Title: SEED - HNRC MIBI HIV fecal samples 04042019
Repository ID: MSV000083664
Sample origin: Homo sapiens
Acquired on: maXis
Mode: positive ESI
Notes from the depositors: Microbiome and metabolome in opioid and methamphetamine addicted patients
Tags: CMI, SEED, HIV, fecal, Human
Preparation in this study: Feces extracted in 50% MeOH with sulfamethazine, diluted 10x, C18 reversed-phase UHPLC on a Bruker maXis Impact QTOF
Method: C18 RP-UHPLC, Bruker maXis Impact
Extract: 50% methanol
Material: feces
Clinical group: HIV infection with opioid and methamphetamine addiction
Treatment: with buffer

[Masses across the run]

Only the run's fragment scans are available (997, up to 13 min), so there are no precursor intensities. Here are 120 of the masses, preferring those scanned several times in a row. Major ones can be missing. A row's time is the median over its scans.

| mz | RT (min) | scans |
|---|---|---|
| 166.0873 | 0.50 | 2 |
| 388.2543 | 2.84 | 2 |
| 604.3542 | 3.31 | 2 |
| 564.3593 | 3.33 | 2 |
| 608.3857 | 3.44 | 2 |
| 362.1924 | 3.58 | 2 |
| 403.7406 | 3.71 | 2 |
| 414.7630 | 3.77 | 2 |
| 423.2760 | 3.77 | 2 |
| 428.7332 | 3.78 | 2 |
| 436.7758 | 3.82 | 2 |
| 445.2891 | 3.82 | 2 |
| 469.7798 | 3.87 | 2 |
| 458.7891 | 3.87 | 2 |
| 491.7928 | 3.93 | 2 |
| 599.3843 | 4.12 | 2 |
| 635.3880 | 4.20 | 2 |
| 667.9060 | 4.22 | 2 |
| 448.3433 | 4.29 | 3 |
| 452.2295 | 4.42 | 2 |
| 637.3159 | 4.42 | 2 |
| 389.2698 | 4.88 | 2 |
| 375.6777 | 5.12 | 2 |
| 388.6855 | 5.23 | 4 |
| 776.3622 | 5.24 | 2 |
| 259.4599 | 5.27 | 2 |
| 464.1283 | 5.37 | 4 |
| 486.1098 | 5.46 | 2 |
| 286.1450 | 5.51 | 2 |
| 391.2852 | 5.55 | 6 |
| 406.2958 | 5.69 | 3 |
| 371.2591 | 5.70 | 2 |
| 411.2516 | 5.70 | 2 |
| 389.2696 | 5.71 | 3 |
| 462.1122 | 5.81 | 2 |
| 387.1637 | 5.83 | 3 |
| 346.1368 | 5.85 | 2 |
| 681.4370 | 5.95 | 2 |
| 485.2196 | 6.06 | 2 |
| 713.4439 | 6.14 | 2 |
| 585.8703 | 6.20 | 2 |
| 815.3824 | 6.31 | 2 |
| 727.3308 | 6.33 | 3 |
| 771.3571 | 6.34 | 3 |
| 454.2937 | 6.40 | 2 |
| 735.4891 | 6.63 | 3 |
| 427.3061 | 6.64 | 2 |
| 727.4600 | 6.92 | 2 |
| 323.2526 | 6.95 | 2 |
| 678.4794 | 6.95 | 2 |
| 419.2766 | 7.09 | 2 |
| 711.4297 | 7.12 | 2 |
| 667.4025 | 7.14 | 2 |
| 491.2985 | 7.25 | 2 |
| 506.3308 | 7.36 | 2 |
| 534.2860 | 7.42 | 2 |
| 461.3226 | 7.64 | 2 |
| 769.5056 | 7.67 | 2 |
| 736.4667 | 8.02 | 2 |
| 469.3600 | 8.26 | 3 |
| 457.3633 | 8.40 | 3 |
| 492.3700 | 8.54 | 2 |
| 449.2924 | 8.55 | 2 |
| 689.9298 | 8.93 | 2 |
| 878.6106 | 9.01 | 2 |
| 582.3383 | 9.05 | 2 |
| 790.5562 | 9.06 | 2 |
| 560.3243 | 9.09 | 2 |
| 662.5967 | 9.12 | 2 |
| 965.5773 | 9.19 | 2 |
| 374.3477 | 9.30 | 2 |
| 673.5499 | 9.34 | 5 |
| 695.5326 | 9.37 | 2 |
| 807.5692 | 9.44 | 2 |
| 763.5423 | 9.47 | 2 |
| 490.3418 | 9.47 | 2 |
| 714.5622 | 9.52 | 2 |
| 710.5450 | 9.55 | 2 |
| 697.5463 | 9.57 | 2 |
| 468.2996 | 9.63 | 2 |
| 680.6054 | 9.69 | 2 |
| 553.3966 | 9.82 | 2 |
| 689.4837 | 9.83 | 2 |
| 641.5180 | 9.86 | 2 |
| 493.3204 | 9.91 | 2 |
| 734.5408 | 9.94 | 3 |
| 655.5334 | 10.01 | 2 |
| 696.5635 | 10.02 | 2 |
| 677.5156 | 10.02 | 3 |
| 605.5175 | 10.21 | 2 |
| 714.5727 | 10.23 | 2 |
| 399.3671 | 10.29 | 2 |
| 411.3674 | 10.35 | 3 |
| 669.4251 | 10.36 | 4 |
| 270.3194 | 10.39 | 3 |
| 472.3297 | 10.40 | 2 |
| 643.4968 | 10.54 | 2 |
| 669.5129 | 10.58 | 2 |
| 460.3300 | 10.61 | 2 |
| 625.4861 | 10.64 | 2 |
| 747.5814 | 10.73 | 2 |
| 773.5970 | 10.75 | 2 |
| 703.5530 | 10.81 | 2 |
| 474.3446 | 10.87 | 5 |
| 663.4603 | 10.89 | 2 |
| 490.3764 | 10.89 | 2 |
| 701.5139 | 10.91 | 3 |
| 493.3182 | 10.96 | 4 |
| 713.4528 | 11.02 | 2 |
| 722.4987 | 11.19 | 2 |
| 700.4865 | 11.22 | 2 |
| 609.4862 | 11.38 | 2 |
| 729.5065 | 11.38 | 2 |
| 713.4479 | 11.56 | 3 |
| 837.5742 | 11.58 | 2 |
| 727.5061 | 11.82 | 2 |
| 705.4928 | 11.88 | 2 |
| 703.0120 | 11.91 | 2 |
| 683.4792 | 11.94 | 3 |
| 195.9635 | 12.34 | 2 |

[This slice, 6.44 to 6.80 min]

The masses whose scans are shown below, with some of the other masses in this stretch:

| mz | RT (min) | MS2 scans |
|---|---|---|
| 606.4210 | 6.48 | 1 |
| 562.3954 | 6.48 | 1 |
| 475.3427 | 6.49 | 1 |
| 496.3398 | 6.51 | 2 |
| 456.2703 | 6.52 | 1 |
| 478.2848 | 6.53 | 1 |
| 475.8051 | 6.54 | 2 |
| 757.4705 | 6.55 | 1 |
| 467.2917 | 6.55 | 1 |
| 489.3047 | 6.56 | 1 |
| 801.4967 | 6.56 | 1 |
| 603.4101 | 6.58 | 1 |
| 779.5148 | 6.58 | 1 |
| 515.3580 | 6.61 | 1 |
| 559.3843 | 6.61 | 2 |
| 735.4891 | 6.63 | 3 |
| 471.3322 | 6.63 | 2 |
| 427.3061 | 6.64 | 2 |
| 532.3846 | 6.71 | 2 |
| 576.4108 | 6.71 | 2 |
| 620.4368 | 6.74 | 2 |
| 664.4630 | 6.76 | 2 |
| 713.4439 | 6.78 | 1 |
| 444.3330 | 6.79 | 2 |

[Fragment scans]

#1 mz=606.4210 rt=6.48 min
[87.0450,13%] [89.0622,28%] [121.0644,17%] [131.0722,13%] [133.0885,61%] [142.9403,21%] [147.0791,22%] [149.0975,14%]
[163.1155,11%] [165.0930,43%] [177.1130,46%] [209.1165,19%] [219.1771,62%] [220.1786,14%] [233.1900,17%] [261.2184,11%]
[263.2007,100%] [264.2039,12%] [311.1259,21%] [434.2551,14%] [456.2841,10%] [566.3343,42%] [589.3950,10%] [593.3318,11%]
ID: Ion formula C31H60NO10+; adduct and structure open. A better scan would help confirm this.

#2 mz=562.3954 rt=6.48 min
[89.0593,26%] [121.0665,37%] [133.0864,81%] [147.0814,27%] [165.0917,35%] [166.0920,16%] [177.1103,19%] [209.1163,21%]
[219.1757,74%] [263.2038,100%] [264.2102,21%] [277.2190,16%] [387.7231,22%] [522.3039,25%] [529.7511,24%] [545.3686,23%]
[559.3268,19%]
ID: C29H56NO9+; most likely C29H52O9 as [M+NH4]+. No structure assigned. Estimated probability 0.91. Likely class: Benzene and substituted derivatives. A better scan would help confirm this.
Annotated peaks:
  121.0665 C8H9O+
  133.0864 C6H13O3+
  147.0814 C10H11O+
  165.0917 C10H13O2+
  219.1757 C15H23O+
  263.2038 C17H27O2+
  264.2102 C17H28O2+•
  277.2190 C18H29O2+

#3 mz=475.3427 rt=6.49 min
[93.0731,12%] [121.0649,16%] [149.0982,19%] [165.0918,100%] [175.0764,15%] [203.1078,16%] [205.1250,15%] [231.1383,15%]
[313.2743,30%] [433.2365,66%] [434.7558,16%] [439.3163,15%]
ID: Best ion formula, uncertain: C29H47O5+. Estimated probability 0.76.
Annotated peaks:
  121.0649 C8H9O+
  149.0982 C10H13O+
  165.0918 C10H13O2+
  175.0764 C11H11O2+
  203.1078 C13H15O2+
  205.1250 C13H17O2+
  231.1383 C15H19O2+
  313.2743 C19H37O3+

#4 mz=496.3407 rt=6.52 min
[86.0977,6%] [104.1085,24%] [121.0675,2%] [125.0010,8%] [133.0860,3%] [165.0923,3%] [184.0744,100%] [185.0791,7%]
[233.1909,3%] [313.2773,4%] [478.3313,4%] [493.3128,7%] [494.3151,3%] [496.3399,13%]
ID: Level 3: LPC 16:0 | C24H50NO7P | [M+H]+. Branching and the place of the chain on the backbone are not determined.
Annotated peaks:
  86.0977 C5H12N+
  104.1085 C5H14NO+
  125.0010 C2H6O4P+
  184.0744 C5H15NO4P+
  313.2773 C19H37O3+
  478.3313 C24H49NO6P+
  496.3399 C24H51NO7P+ (precursor)

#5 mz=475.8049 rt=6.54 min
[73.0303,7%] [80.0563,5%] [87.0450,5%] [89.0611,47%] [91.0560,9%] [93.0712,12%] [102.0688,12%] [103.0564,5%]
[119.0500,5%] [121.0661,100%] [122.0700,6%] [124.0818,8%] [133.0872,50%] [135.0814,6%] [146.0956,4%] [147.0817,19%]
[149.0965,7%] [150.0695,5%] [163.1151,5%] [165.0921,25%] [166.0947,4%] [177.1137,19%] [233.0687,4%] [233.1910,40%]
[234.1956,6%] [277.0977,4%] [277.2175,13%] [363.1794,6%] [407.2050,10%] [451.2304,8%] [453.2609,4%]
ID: By mass alone: 133.0872 C6H13O3+, 121.0661 C8H9O+, 93.0712 C7H9+, 89.0611 C4H9O2+, 87.0450 C4H7O2+. Commonly read as 133.0872 (polyethylene glycol unit), 89.0611 (polyethylene glycol unit), though other structures fit. No formula scored well. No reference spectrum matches.

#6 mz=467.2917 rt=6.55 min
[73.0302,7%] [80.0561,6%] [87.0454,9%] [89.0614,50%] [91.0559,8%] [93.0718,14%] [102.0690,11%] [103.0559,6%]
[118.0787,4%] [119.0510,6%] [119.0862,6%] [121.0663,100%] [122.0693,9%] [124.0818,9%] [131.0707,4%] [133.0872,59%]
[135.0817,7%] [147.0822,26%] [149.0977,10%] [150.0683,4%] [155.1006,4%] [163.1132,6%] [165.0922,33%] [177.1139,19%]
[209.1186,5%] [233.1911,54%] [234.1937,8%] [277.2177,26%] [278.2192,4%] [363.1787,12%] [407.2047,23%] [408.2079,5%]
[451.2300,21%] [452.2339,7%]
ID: By mass alone: 163.1132 C11H15O+, 149.0977 C10H13O+, 135.0817 C9H11O+, 133.0872 C6H13O3+, 121.0663 C8H9O+, 119.0862 C9H11+, 103.0559 C8H7+, 91.0559 C7H7+, 87.0454 C4H7O2+. Commonly read as 133.0872 (polyethylene glycol unit), though other structures fit. No formula scored well. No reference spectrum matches.

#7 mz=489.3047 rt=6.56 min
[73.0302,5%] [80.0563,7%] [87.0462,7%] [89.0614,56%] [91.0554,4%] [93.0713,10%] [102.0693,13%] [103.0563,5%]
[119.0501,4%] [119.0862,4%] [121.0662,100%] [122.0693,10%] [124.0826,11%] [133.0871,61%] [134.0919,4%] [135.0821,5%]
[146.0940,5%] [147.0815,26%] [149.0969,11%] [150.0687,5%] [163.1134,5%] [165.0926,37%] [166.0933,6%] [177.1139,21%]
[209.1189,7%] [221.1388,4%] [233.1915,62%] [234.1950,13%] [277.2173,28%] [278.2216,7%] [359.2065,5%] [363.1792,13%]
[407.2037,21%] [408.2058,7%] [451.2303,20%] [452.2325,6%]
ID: By mass alone: 163.1134 C11H15O+, 135.0821 C9H11O+, 133.0871 C6H13O3+, 121.0662 C8H9O+, 93.0713 C7H9+, 89.0614 C4H9O2+. Commonly read as 133.0871 (polyethylene glycol unit), 89.0614 (polyethylene glycol unit), though other structures fit. No formula scored well. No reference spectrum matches.

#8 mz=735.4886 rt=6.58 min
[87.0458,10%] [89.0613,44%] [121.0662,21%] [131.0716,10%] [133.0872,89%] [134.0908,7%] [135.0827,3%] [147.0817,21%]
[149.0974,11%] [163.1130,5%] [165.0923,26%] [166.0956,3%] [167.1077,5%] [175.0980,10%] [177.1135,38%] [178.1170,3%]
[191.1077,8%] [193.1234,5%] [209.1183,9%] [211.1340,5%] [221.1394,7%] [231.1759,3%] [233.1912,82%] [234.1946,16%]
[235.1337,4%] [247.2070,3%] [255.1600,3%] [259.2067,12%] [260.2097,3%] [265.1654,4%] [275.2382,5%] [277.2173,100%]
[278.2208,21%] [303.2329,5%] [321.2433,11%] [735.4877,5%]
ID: Tentatively CCCCCCCCc1ccc(OCCOCCOCCOCCOCCOCCOCCOCCOCCOCCOCCOCCO)cc1 or a related isomer (C38H70O13, [M+H]+). Estimated probability 0.51.
Annotated peaks:
  89.0613 C4H9O2+
  121.0662 C8H9O+
  131.0716 C6H11O3+
  133.0872 C6H13O3+
  147.0817 C10H11O+
  149.0974 C10H13O+
  163.1130 C11H15O+
  165.0923 C10H13O2+
  167.1077 C10H15O2+
  175.0980 C8H15O4+
  177.1135 C8H17O4+
  191.1077 C12H15O2+
  193.1234 C12H17O2+
  209.1183 C12H17O3+
  211.1340 C12H19O3+
  221.1394 C10H21O5+
  233.1912 C16H25O+
  259.2067 C18H27O+
  275.2382 C19H31O+
  277.2173 C18H29O2+
  303.2329 C20H31O2+
  321.2433 C20H33O3+
  735.4877 C38H71O13+ (precursor)

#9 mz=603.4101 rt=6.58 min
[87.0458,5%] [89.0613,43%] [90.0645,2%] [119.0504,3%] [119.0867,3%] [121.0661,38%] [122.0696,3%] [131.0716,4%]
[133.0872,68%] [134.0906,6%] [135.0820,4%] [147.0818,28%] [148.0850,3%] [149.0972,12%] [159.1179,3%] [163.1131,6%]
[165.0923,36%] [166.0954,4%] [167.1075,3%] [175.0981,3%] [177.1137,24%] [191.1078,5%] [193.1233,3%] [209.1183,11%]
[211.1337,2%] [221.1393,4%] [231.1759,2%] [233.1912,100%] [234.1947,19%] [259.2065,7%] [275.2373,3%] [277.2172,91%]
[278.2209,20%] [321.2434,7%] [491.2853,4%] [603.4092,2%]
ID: Tentatively Igepal CA, CC(C)(C)CC(C)(C)c1ccc(OCCOCCOCCOCCOCCOCCOCCOCCOCCO)cc1 (C32H58O10, [M+H]+). Estimated probability 0.55. Likely class: Benzene and substituted derivatives.
Ranked candidates for C32H58O10 [M+H]+:
  Igepal CA, CC(C)(C)CC(C)(C)c1ccc(OCCOCCOCCOCCOCCOCCOCCOCCOCCO)cc1 0.55
  other 0.45
Annotated peaks:
  89.0613 C4H9O2+
  121.0661 C8H9O+
  133.0872 C6H13O3+
  135.0820 C9H11O+
  147.0818 C10H11O+
  149.0972 C10H13O+
  163.1131 C11H15O+
  165.0923 C10H13O2+
  177.1137 C8H17O4+
  191.1078 C12H15O2+
  209.1183 C12H17O3+
  233.1912 C16H25O+
  259.2065 C18H27O+
  277.2172 C18H29O2+
  321.2434 C20H33O3+
  603.4092 C32H59O10+ (precursor)

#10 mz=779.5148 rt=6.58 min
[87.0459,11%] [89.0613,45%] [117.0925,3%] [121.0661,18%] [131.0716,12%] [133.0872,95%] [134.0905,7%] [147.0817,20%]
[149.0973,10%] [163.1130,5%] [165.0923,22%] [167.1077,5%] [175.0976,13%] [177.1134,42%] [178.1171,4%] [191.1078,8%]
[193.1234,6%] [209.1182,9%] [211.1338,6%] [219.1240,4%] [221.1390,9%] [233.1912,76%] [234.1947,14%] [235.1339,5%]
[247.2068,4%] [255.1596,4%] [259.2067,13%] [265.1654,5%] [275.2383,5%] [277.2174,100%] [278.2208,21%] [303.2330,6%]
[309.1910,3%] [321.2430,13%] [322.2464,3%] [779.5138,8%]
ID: Best ion formula, uncertain: C40H75O14+. Estimated probability 0.90.
Annotated peaks:
  89.0613 C4H9O2+
  121.0661 C8H9O+
  131.0716 C6H11O3+
  133.0872 C6H13O3+
  147.0817 C10H11O+
  149.0973 C10H13O+
  163.1130 C11H15O+
  165.0923 C10H13O2+
  167.1077 C10H15O2+
  175.0976 C8H15O4+
  177.1134 C8H17O4+
  191.1078 C12H15O2+
  193.1234 C12H17O2+
  209.1182 C12H17O3+
  211.1338 C12H19O3+
  221.1390 C10H21O5+
  233.1912 C16H25O+
  235.1339 C14H19O3+
  255.1596 C14H23O4+
  259.2067 C18H27O+
  265.1654 C12H25O6+
  275.2383 C19H31O+
  277.2174 C18H29O2+
  303.2330 C20H31O2+
  321.2430 C20H33O3+
  779.5138 C40H75O14+ (precursor)

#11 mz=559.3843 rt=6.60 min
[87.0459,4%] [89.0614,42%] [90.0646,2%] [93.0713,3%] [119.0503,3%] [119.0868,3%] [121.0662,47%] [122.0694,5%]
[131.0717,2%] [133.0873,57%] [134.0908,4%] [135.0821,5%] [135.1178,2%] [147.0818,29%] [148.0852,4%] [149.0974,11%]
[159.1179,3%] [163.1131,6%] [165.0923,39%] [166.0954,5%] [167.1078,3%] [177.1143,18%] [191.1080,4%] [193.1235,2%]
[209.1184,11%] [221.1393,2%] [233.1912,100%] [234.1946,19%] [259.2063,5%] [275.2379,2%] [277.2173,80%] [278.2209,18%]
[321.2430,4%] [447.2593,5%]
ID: C30H55O9+; most likely C30H54O9 as [M+H]+. No structure assigned. Estimated probability 0.93.
Ranked candidates for C30H54O9 [M+H]+:
  Anapoe-X-114, CC(C)(C)CC(C)(C)c1ccc(OCCOCCOCCOCCOCCOCCOCCOCCO)cc1 0.38
  CCCCCCCCc1ccc(OCCOCCOCCOCCOCCOCCOCCOCCO)cc1 0.15
  other 0.47
Annotated peaks:
  89.0614 C4H9O2+
  121.0662 C8H9O+
  133.0873 C6H13O3+
  135.0821 C9H11O+
  147.0818 C10H11O+
  149.0974 C10H13O+
  163.1131 C11H15O+
  165.0923 C10H13O2+
  177.1143 C8H17O4+
  209.1184 C12H17O3+
  233.1912 C16H25O+
  259.2063 C18H27O+
  277.2173 C18H29O2+
  321.2430 C20H33O3+

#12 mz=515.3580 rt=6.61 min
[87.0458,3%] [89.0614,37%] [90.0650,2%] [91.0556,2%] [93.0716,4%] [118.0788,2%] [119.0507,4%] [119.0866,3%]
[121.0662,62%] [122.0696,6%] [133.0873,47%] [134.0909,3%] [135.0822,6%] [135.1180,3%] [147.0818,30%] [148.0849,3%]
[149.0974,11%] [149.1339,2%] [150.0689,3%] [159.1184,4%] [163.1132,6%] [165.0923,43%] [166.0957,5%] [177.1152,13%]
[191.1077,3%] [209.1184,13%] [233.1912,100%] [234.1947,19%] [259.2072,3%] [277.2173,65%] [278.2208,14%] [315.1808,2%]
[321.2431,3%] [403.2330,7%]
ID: Tentatively CC(C)(C)CC(C)(C)c1ccc(OCCOCCOCCOCCOCCOCCOCCO)cc1 (C28H50O8, [M+H]+). Estimated probability 0.65. Likely class: Benzene and substituted derivatives.
Ranked candidates for C28H50O8 [M+H]+:
  CC(C)(C)CC(C)(C)c1ccc(OCCOCCOCCOCCOCCOCCOCCO)cc1 0.65
  CCCCCCCCc1ccc(OCCOCCOCCOCCOCCOCCOCCO)cc1 0.03
  other 0.32
Annotated peaks:
  121.0662 C8H9O+
  135.0822 C9H11O+
  147.0818 C10H11O+
  149.0974 C10H13O+
  163.1132 C11H15O+
  165.0923 C10H13O2+
  209.1184 C12H17O3+
  233.1912 C16H25O+
  277.2173 C18H29O2+

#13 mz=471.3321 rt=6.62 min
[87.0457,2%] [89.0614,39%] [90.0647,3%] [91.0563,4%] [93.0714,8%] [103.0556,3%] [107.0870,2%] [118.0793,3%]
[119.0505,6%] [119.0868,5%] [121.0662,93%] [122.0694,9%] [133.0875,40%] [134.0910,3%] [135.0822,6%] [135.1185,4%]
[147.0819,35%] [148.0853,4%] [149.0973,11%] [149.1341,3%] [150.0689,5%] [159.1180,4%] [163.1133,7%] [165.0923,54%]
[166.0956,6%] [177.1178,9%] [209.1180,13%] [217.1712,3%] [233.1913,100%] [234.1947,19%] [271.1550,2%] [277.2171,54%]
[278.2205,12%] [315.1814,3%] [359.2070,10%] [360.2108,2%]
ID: Tentatively CC(C)(C)CC(C)(C)c1ccc(OCCOCCOCCOCCOCCOCCO)cc1 (C26H46O7, [M+H]+). Estimated probability 0.64. Likely class: Benzene and substituted derivatives.
Ranked candidates for C26H46O7 [M+H]+:
  CC(C)(C)CC(C)(C)c1ccc(OCCOCCOCCOCCOCCOCCO)cc1 0.64
  other 0.36
Annotated peaks:
  93.0714 C7H9+
  119.0505 C8H7O+
  119.0868 C9H11+
  121.0662 C8H9O+
  135.0822 C9H11O+
  147.0819 C10H11O+
  149.0973 C10H13O+
  159.1180 C12H15+
  163.1133 C11H15O+
  165.0923 C10H13O2+
  209.1180 C12H17O3+
  233.1913 C16H25O+
  277.2171 C18H29O2+
  359.2070 C18H31O7+

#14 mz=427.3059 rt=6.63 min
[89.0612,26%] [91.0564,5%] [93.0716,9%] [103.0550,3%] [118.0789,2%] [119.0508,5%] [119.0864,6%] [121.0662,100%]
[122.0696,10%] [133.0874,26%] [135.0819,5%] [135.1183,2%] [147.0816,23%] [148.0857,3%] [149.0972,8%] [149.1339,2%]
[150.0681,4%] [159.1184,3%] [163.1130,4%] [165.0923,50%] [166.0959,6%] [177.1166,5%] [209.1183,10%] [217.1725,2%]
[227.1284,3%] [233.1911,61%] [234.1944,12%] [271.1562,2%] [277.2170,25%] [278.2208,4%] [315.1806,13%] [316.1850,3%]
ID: [M+H]+ of C24H42O6, probably CC(C)(C)CC(C)(C)c1ccc(OCCOCCOCCOCCOCCO)cc1. Estimated probability 0.72. Likely class: Benzene and substituted derivatives.
Ranked candidates for C24H42O6 [M+H]+:
  CC(C)(C)CC(C)(C)c1ccc(OCCOCCOCCOCCOCCO)cc1 0.72
  CCCCCC(C)(C)c1ccc(OCCOCCOCCOCCOCCO)cc1 0.03
  other 0.25
Annotated peaks:
  119.0508 C8H7O+
  119.0864 C9H11+
  121.0662 C8H9O+
  135.0819 C9H11O+
  147.0816 C10H11O+
  149.0972 C10H13O+
  163.1130 C11H15O+
  165.0923 C10H13O2+
  209.1183 C12H17O3+
  233.1911 C16H25O+ from *CCOc1ccc(C(C)(C)CC(C)(C)C)cc1
  277.2170 C18H29O2+ from *CCOCCOc1ccc(C(C)(C)CC(C)(C)C)cc1
  315.1806 C16H27O6+ from *c1ccc(OCCOCCOCCOCCOCCO)cc1

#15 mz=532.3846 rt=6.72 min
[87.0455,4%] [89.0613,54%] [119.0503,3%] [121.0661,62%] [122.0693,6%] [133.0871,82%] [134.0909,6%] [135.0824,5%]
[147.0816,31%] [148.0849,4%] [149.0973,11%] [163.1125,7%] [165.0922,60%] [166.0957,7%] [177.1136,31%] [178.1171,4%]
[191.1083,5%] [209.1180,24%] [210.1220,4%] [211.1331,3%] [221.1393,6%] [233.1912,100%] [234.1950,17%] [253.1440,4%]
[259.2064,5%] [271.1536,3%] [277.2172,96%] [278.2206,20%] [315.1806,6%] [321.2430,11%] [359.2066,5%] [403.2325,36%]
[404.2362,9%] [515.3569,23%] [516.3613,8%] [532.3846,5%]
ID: [M+NH4]+ of C28H50O8, probably CC(C)(C)CC(C)(C)c1ccc(OCCOCCOCCOCCOCCOCCOCCO)cc1. Estimated probability 0.76. Likely class: Benzene and substituted derivatives.
Ranked candidates for C28H50O8 [M+NH4]+:
  CC(C)(C)CC(C)(C)c1ccc(OCCOCCOCCOCCOCCOCCOCCO)cc1 0.76
  other 0.24
Annotated peaks:
  121.0661 C8H9O+
  135.0824 C9H11O+
  147.0816 C10H11O+
  149.0973 C10H13O+
  163.1125 C11H15O+
  165.0922 C10H13O2+
  191.1083 C12H15O2+
  209.1180 C12H17O3+
  233.1912 C16H25O+ from *CCOc1ccc(C(C)(C)CC(C)(C)C)cc1
  259.2064 C18H27O+
  277.2172 C18H29O2+ from *CCOCCOc1ccc(C(C)(C)CC(C)(C)C)cc1
  532.3846 C28H54NO8+ (precursor)

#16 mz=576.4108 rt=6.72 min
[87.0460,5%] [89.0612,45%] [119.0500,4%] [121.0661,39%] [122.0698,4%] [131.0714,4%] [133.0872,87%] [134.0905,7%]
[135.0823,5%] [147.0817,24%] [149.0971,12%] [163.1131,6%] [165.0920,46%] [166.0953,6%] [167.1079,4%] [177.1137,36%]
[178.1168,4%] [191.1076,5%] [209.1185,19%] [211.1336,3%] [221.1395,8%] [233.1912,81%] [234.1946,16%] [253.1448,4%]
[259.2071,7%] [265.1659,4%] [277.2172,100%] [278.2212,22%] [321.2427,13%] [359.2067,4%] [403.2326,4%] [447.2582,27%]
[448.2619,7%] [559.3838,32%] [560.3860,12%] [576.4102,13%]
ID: Tentatively Anapoe-X-114, CC(C)(C)CC(C)(C)c1ccc(OCCOCCOCCOCCOCCOCCOCCOCCO)cc1 (C30H54O9, [M+NH4]+). Estimated probability 0.59. Likely class: Benzene and substituted derivatives.
Ranked candidates for C30H54O9 [M+NH4]+:
  Anapoe-X-114, CC(C)(C)CC(C)(C)c1ccc(OCCOCCOCCOCCOCCOCCOCCOCCO)cc1 0.59
  other 0.41
Annotated peaks:
  89.0612 C4H9O2+
  121.0661 C8H9O+
  133.0872 C6H13O3+
  135.0823 C9H11O+
  147.0817 C10H11O+
  149.0971 C10H13O+
  163.1131 C11H15O+
  165.0920 C10H13O2+
  177.1137 C8H17O4+
  191.1076 C12H15O2+
  209.1185 C12H17O3+
  221.1395 C10H21O5+
  233.1912 C16H25O+
  253.1448 C14H21O4+
  259.2071 C18H27O+
  277.2172 C18H29O2+
  576.4102 C30H58NO9+ (precursor)

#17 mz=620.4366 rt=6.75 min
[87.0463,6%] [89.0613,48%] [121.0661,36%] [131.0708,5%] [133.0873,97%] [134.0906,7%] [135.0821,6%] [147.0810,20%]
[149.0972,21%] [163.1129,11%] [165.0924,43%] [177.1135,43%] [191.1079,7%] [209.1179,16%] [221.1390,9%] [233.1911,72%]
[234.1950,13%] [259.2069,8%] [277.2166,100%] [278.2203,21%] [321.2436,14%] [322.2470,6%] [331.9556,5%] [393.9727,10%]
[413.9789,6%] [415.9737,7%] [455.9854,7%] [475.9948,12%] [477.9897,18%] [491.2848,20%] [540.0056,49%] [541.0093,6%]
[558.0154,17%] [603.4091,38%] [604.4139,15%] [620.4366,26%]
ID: Tentatively CCCCCCCCc1ccc(OCCOCCOCCOCCOCCOCCOCCOCCOCCO)cc1 or a related isomer (C32H58O10, [M+NH4]+). Estimated probability 0.52. Likely class: Benzene and substituted derivatives.
Annotated peaks:
  89.0613 C4H9O2+
  121.0661 C8H9O+
  131.0708 C6H11O3+
  133.0873 C6H13O3+
  135.0821 C9H11O+
  147.0810 C10H11O+
  149.0972 C10H13O+
  163.1129 C11H15O+
  165.0924 C10H13O2+
  177.1135 C8H17O4+
  191.1079 C12H15O2+
  209.1179 C12H17O3+
  221.1390 C10H21O5+
  233.1911 C16H25O+
  259.2069 C18H27O+
  277.2166 C18H29O2+
  321.2436 C20H33O3+
  620.4366 C32H62NO10+ (precursor)

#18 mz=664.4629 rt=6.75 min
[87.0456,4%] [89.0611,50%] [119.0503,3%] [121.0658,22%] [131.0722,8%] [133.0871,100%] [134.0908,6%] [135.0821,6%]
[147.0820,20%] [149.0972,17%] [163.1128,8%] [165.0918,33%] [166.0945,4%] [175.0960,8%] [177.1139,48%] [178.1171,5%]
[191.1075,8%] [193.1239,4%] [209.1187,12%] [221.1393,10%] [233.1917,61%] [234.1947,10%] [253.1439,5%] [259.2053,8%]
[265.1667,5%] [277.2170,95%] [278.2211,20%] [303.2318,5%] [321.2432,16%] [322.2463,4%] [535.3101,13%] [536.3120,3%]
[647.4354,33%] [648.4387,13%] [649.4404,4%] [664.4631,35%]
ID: C34H66NO11+; most likely C34H62O11 as [M+NH4]+. No structure assigned. Estimated probability 0.94.
Ranked candidates for C34H62O11 [M+NH4]+:
  Oxtoxynol-10, CC(C)(C)CC(C)(C)c1ccc(OCCOCCOCCOCCOCCOCCOCCOCCOCCOCCO)cc1 0.47
  CCCCCCCCc1ccc(OCCOCCOCCOCCOCCOCCOCCOCCOCCOCCO)cc1 0.09
  CCCCCC(C)(C)c1ccc(OCCOCCOCCOCCOCCOCCOCCOCCOCCOCCO)cc1 0.03
  other 0.41
Annotated peaks:
  87.0456 C4H7O2+
  89.0611 C4H9O2+
  121.0658 C8H9O+
  131.0722 C6H11O3+
  133.0871 C6H13O3+
  135.0821 C9H11O+
  147.0820 C10H11O+
  149.0972 C10H13O+
  163.1128 C11H15O+
  165.0918 C10H13O2+
  177.1139 C8H17O4+
  191.1075 C12H15O2+
  193.1239 C12H17O2+
  209.1187 C12H17O3+
  221.1393 C10H21O5+
  233.1917 C16H25O+
  253.1439 C14H21O4+
  265.1667 C12H25O6+
  277.2170 C18H29O2+
  321.2432 C20H33O3+
  664.4631 C34H66NO11+ (precursor)

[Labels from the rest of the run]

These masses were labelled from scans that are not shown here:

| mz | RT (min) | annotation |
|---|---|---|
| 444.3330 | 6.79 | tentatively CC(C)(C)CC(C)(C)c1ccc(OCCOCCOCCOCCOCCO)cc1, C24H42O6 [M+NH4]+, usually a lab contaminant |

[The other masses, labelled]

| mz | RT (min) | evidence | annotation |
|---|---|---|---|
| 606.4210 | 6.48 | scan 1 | probably C31H60NO10+ |
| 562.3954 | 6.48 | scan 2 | probably C29H52O9 [M+NH4]+ |
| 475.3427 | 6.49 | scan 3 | tentatively C29H47O5+ |
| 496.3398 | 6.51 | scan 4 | LPC 16:0, C24H50NO7P [M+H]+ |
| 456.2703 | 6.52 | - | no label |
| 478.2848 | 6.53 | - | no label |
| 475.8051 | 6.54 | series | likely an ethoxylated polymer, in a series 44.026 Da apart in neutral mass |
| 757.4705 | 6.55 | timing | probably [M+Na]+ of the molecule that gives 735.4891 (C38H70O13), usually a lab contaminant |
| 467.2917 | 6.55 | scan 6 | no label |
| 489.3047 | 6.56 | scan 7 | no label |
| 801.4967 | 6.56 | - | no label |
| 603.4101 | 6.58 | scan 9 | tentatively Igepal CA, C32H58O10 [M+H]+, usually a lab contaminant |
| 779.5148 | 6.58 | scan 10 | tentatively C40H75O14+ |
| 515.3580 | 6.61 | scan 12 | tentatively CC(C)(C)CC(C)(C)c1ccc(OCCOCCOCCOCCOCCOCCOCCO)cc1, C28H50O8 [M+H]+, usually a lab contaminant |
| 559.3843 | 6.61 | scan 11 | probably C30H54O9 [M+H]+, in a PEG-type series, so probably a contaminant |
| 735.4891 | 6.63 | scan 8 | tentatively CCCCCCCCc1ccc(OCCOCCOCCOCCOCCOCCOCCOCCOCCOCCOCCOCCO)cc1 or an isomer, C38H70O13 [M+H]+, usually a lab contaminant |
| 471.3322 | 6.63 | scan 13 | tentatively CC(C)(C)CC(C)(C)c1ccc(OCCOCCOCCOCCOCCOCCO)cc1, C26H46O7 [M+H]+, usually a lab contaminant |
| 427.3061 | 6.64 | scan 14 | likely CC(C)(C)CC(C)(C)c1ccc(OCCOCCOCCOCCOCCO)cc1, C24H42O6 [M+H]+, usually a lab contaminant |
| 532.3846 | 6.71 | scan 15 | likely CC(C)(C)CC(C)(C)c1ccc(OCCOCCOCCOCCOCCOCCOCCO)cc1, C28H50O8 [M+NH4]+, usually a lab contaminant |
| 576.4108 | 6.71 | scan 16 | tentatively Anapoe-X-114, C30H54O9 [M+NH4]+, usually a lab contaminant |
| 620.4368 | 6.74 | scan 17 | tentatively CCCCCCCCc1ccc(OCCOCCOCCOCCOCCOCCOCCOCCOCCO)cc1 or an isomer, C32H58O10 [M+NH4]+, usually a lab contaminant |
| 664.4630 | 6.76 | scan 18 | probably C34H62O11 [M+NH4]+, in a PEG-type series, so probably a contaminant |
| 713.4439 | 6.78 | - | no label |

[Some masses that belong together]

- At 6.63 min, 2 masses probably come from one molecule, tentatively CCCCCCCCc1ccc(OCCOCCOCCOCCOCCOCCOCCOCCOCCOCCOCCOCCO)cc1 or an isomer (C38H70O13), usually a lab contaminant: 735.4891 [M+H]+ and 757.4705 [M+Na]+.